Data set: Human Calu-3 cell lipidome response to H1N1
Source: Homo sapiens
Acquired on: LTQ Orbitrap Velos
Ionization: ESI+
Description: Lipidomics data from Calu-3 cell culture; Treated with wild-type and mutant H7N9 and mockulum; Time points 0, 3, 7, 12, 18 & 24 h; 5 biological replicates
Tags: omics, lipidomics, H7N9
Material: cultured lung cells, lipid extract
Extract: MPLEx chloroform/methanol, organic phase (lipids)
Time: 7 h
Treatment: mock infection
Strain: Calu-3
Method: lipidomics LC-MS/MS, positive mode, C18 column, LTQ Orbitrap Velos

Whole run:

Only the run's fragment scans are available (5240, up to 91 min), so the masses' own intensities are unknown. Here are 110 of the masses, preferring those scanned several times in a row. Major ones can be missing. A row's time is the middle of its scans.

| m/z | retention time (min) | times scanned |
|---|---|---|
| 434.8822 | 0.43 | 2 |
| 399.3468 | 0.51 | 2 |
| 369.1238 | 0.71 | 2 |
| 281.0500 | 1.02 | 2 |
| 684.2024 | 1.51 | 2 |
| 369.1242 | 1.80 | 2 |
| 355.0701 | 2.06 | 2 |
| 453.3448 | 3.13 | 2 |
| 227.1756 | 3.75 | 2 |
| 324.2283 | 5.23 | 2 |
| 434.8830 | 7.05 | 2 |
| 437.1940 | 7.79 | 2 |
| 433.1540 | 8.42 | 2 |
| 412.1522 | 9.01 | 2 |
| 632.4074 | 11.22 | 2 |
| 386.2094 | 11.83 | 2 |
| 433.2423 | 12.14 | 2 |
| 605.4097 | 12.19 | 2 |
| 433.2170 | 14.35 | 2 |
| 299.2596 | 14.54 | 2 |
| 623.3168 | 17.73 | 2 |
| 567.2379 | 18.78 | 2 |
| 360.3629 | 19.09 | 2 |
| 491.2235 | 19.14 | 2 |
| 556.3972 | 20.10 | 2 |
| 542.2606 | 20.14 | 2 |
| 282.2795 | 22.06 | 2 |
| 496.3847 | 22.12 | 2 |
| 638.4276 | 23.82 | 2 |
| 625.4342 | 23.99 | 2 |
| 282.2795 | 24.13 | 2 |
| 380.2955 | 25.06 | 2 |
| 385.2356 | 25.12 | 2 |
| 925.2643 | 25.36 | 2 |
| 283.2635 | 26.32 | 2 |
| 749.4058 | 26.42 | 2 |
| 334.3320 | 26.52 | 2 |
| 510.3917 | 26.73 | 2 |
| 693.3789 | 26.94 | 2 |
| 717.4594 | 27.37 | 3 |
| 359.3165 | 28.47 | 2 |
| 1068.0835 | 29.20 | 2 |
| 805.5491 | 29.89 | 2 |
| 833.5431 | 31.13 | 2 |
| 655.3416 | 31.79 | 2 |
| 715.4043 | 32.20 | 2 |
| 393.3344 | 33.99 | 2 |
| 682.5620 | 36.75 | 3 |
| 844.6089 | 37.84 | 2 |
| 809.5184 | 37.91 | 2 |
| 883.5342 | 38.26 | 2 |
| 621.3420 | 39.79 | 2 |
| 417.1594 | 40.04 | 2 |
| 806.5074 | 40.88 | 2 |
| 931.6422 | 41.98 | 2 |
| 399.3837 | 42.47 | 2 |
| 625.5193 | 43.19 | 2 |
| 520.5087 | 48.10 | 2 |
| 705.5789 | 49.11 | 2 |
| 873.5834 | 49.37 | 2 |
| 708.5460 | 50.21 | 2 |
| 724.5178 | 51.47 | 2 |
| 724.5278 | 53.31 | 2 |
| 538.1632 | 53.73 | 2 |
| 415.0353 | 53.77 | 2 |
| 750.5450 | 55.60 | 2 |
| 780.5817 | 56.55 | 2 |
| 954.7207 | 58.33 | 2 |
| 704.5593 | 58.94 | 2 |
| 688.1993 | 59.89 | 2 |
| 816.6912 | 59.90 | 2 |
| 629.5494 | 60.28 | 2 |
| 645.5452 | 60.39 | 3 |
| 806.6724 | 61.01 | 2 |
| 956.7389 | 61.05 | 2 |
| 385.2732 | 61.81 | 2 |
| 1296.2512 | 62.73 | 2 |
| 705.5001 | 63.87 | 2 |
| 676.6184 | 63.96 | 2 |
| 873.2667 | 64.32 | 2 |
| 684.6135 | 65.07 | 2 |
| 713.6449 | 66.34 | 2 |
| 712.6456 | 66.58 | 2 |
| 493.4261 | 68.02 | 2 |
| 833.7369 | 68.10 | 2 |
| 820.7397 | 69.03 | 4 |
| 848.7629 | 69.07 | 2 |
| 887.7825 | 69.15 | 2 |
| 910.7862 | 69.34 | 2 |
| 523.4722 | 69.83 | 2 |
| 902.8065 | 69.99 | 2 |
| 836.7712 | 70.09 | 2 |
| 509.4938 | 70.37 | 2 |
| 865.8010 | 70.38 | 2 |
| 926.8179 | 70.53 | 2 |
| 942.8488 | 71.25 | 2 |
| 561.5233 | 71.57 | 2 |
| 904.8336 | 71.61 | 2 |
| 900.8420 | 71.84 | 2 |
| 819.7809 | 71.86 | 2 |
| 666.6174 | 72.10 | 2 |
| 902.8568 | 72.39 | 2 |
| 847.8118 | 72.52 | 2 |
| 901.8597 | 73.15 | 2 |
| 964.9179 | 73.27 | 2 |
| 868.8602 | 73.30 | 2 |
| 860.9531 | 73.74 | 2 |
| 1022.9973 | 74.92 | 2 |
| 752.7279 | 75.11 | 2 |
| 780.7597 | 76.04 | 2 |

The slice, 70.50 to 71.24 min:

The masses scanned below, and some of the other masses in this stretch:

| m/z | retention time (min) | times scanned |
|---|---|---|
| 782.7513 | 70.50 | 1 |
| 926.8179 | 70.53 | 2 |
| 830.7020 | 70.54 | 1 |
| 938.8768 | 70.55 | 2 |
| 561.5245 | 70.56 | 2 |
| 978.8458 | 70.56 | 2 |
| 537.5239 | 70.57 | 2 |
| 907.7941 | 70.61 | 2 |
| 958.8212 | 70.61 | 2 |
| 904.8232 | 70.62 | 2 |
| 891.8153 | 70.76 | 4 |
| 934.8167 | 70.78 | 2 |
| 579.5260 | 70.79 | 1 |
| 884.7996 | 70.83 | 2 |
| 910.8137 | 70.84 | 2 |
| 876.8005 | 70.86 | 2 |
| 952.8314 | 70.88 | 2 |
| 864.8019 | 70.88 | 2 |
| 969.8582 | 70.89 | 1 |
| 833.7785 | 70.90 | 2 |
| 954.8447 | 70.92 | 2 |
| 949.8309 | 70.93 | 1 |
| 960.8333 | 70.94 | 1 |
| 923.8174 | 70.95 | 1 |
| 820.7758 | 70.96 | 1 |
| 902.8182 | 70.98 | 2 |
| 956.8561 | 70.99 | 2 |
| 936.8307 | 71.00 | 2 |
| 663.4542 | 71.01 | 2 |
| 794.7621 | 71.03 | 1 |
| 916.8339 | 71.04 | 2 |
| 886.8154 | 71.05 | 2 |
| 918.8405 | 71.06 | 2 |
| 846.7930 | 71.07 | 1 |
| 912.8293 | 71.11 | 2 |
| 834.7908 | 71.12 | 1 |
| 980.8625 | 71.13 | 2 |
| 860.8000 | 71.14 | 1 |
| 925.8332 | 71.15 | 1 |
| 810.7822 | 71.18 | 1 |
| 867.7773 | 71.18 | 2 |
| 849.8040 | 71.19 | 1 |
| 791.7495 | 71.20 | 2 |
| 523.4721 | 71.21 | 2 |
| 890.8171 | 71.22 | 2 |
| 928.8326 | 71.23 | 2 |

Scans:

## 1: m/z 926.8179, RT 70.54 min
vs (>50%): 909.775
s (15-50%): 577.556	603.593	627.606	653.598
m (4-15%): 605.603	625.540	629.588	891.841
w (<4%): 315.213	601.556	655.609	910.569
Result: The ion is C59H108NO6+. Confidence 1.00. Class: Glycerolipids.
Annotated peaks:
577.556 C38H73O3+
605.603 C44H77+
625.540 C38H73O6+
627.606 C43H79O2+
629.588 C42H77O3+

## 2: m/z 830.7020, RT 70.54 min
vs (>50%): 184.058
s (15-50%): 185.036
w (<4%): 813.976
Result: Best ion formula, uncertain: C48H97NO7P+. This scan alone may not settle the call.

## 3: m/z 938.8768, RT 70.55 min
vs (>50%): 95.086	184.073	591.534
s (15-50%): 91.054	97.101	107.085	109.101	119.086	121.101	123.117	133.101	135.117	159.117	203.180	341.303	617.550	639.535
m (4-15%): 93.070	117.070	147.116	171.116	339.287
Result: Small ions: 171.116 C13H15+, 159.117 C12H15+, 135.117 C10H15+, 133.101 C10H13+, 123.117 C9H15+, 121.101 C9H13+, 119.086 C9H11+, 117.070 C9H9+, 109.101 C8H13+, 107.085 C8H11+, 97.101 C7H13+, 95.086 C7H11+, 93.070 C7H9+, 91.054 C7H7+. Often a marker: 91.054 (benzyl or tropylium); isomers are possible.

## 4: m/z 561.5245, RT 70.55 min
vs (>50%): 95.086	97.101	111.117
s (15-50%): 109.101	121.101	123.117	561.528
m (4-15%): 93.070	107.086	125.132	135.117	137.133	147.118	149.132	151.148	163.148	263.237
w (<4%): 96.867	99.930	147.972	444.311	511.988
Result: Ranked ion formulas (unconfirmed): C37H69O3+, score 0.84. Under C37H69O3+: assigned ions: 263.237 C18H31O+, 163.148 C12H19+, 151.148 C11H19+, 149.132 C11H17+, 147.118 C11H15+, 137.133 C10H17+, 135.117 C10H15+, 125.132 C9H17+, 123.117 C9H15+, 121.101 C9H13+, 111.117 C8H15+, 109.101 C8H13+, 107.086 C8H11+, 97.101 C7H13+, 95.086 C7H11+, 93.070 C7H9+.

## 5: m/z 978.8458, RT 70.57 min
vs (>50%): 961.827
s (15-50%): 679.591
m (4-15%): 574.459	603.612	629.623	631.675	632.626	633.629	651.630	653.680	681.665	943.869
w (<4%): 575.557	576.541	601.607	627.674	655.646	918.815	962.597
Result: The ion is C63H112NO6+. This scan alone may not settle the call.

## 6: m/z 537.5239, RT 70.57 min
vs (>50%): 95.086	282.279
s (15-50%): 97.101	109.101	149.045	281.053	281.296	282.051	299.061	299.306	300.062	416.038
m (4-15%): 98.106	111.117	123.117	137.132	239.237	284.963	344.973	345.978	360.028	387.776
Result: Small ions: 137.132 C10H17+, 123.117 C9H15+, 111.117 C8H15+, 109.101 C8H13+, 97.101 C7H13+, 95.086 C7H11+.

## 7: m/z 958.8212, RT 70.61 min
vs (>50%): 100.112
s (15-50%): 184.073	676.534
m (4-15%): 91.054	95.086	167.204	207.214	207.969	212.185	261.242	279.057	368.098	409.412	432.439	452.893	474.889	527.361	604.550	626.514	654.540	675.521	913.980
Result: Likely the lipid PC 48:0 (C56H112NO8P, [M+H]+). Confidence 0.71.
Annotated peaks:
91.054 C7H7+
95.086 C7H11+
100.112 C6H14N+
184.073 C5H15NO4P+
261.242 C15H33O3+
626.514 C33H73NO7P+
654.540 C35H77NO7P+

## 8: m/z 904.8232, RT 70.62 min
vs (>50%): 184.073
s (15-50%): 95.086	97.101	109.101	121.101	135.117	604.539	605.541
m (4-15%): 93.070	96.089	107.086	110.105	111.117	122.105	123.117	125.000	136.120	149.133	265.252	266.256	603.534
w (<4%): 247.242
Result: Small ions: 149.133 C11H17+, 135.117 C10H15+, 123.117 C9H15+, 121.101 C9H13+, 111.117 C8H15+, 109.101 C8H13+, 107.086 C8H11+, 97.101 C7H13+, 95.086 C7H11+, 93.070 C7H9+.

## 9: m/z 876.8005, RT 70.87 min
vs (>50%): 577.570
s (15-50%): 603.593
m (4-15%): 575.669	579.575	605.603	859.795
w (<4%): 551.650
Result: The ion is C55H106NO6+. This scan alone may not settle the call. Some main peaks are unassigned, so the spectrum may be mixed.

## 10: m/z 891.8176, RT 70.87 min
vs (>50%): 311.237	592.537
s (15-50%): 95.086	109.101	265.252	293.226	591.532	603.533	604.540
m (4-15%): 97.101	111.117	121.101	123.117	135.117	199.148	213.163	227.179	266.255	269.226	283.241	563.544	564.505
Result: Best ion formula, uncertain: C56H108NO6+.

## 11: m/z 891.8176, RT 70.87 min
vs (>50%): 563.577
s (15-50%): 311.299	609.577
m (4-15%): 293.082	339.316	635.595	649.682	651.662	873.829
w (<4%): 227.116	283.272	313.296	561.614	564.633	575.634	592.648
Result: Best ion formula, uncertain: C56H108NO6+.

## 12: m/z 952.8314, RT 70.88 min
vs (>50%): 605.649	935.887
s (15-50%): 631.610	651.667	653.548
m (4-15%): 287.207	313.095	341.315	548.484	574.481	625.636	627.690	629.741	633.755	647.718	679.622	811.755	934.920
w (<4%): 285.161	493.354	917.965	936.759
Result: Best ion formula, uncertain: C61H110NO6+.

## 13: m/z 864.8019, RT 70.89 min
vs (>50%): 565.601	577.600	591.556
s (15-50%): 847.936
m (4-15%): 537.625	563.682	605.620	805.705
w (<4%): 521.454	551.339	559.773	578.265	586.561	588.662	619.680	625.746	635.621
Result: The ion is C54H106NO6+. This scan alone may not settle the call.

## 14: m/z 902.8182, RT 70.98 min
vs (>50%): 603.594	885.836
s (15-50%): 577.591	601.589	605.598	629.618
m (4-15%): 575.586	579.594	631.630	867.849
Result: The ion is C57H108NO6+. This scan alone may not settle the call.

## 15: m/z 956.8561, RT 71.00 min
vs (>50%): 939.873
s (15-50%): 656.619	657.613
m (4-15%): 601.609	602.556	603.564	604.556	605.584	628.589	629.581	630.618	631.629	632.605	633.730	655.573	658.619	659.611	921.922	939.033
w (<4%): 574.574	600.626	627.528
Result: Best ion formula, uncertain: C61H112NO6+. The selected precursor is its M+2 isotope peak.

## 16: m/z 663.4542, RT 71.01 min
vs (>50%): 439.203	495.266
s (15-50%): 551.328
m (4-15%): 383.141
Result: Likely Tris(2,4-di-tert-butylphenyl)phosphate, CC(C)(C)c1ccc(OP(=O)(Oc2ccc(C(C)(C)C)cc2C(C)(C)C)Oc2ccc(C(C)(C)C)cc2C(C)(C)C)c(C(C)(C)C)c1 or a close isomer (C42H63O4P, [M+H]+). Confidence 0.83.
Ranked candidates for C42H63O4P [M+H]+:
Tris(2,4-di-tert-butylphenyl)phosphate, CC(C)(C)c1ccc(OP(=O)(Oc2ccc(C(C)(C)C)cc2C(C)(C)C)Oc2ccc(C(C)(C)C)cc2C(C)(C)C)c(C(C)(C)C)c1: 0.43
tris(3,5-ditert-butylphenyl) phosphate, CC(C)(C)c1cc(OP(=O)(Oc2cc(C(C)(C)C)cc(C(C)(C)C)c2)Oc2cc(C(C)(C)C)cc(C(C)(C)C)c2)cc(C(C)(C)C)c1: 0.03
not listed: 0.54
Annotated peaks:
383.141 C22H24O4P+
439.203 C26H32O4P+
495.266 C30H40O4P+
551.328 C34H48O4P+

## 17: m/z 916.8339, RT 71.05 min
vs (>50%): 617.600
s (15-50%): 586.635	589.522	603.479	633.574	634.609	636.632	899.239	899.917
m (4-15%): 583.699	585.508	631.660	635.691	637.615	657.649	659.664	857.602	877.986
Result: Best ion formula, uncertain: C58H110NO6+.

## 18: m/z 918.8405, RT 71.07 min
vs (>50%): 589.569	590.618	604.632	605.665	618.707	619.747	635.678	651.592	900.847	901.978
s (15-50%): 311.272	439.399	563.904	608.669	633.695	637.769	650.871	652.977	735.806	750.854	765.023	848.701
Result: Best ion formula, uncertain: C58H110NO6+. The selected precursor is its M+2 isotope peak.

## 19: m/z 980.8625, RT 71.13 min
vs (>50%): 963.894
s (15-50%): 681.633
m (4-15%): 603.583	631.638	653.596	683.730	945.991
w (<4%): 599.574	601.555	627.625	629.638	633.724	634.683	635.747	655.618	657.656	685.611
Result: Best ion formula, uncertain: C63H114NO6+. Some main peaks are unassigned, so the spectrum may be mixed.

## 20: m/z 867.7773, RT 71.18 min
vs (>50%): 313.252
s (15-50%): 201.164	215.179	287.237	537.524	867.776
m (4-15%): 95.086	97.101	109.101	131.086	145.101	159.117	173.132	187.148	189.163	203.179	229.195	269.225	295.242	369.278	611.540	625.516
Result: Best ion formula, uncertain: C57H103O5+. Another ion of the same compound would help confirm this. Confidence 0.53.
Annotated peaks:
95.086 C7H11+
97.101 C7H13+
109.101 C8H13+
131.086 C10H11+
145.101 C11H13+
159.117 C12H15+
173.132 C13H17+
187.148 C14H19+
189.163 C14H21+
201.164 C15H21+
203.179 C15H23+
215.179 C16H23+
229.195 C17H25+
269.225 C20H29+
287.237 C20H31O+
295.242 C22H31+
313.252 C22H33O+
369.278 C25H37O2+
537.524 C35H69O3+
611.540 C41H71O3+
625.516 C41H69O4+
867.776 precursor

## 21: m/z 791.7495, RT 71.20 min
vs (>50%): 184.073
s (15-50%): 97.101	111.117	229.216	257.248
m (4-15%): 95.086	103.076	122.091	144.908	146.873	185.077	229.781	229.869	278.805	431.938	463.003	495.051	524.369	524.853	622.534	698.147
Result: Small ions: 111.117 C8H15+, 103.076 C5H11O2+, 97.101 C7H13+, 95.086 C7H11+.

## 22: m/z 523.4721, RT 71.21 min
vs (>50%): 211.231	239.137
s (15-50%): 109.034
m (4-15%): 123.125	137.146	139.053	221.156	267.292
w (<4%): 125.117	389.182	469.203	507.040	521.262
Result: The ion is C33H63O4+. This scan alone may not settle the call.

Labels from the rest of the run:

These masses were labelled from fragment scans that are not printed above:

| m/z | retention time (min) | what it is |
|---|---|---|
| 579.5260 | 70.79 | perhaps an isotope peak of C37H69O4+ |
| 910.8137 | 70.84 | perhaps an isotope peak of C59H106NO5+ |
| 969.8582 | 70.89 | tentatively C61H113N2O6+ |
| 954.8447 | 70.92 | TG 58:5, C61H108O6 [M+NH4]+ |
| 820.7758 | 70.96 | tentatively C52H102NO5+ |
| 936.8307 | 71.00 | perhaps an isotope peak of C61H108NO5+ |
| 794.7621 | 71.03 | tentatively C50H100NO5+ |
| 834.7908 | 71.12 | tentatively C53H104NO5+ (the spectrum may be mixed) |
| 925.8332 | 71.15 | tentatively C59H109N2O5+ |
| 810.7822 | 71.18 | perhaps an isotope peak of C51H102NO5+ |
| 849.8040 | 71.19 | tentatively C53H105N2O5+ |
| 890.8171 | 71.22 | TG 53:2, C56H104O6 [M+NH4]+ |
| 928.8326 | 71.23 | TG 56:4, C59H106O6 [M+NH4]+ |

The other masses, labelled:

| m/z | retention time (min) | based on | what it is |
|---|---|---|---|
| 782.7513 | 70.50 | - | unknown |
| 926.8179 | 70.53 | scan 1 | C59H108NO6+ |
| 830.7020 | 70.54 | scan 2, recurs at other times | tentatively C48H97NO7P+ (perhaps background, or a peak's tail) |
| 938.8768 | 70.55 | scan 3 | unknown |
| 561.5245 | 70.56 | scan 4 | unknown |
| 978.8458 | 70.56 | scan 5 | probably C63H112NO6+ |
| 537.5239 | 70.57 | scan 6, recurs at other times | unknown (perhaps background, or a peak's tail) |
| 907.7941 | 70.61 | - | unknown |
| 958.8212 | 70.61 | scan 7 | likely PC 48:0, C56H112NO8P [M+H]+ |
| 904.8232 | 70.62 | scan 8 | unknown |
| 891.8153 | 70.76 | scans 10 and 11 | perhaps an isotope peak of C56H108NO6+ |
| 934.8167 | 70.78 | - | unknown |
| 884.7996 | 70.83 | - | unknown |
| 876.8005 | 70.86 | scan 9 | probably C55H106NO6+ (the spectrum may be mixed) |
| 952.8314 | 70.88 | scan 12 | tentatively C61H110NO6+ |
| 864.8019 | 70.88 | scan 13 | probably C54H106NO6+ |
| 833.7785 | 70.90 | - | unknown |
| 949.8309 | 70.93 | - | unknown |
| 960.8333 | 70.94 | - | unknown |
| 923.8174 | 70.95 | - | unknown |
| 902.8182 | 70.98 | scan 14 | probably C57H108NO6+ |
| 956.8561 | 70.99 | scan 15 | perhaps an isotope peak of C61H112NO6+ |
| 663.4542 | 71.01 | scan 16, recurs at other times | likely Tris(2,4-di-tert-butylphenyl)phosphate or an isomer, C42H63O4P [M+H]+, usually a lab contaminant (perhaps background, or a peak's tail) |
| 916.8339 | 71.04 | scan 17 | tentatively C58H110NO6+ |
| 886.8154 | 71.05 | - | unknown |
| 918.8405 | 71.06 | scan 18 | perhaps an isotope peak of C58H110NO6+ |
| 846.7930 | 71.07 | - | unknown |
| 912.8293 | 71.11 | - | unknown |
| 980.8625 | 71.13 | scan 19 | tentatively C63H114NO6+ (the spectrum may be mixed) |
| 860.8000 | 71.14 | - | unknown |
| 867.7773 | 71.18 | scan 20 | tentatively C57H103O5+ |
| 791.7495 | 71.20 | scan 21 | unknown |
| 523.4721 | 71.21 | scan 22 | probably C33H63O4+ |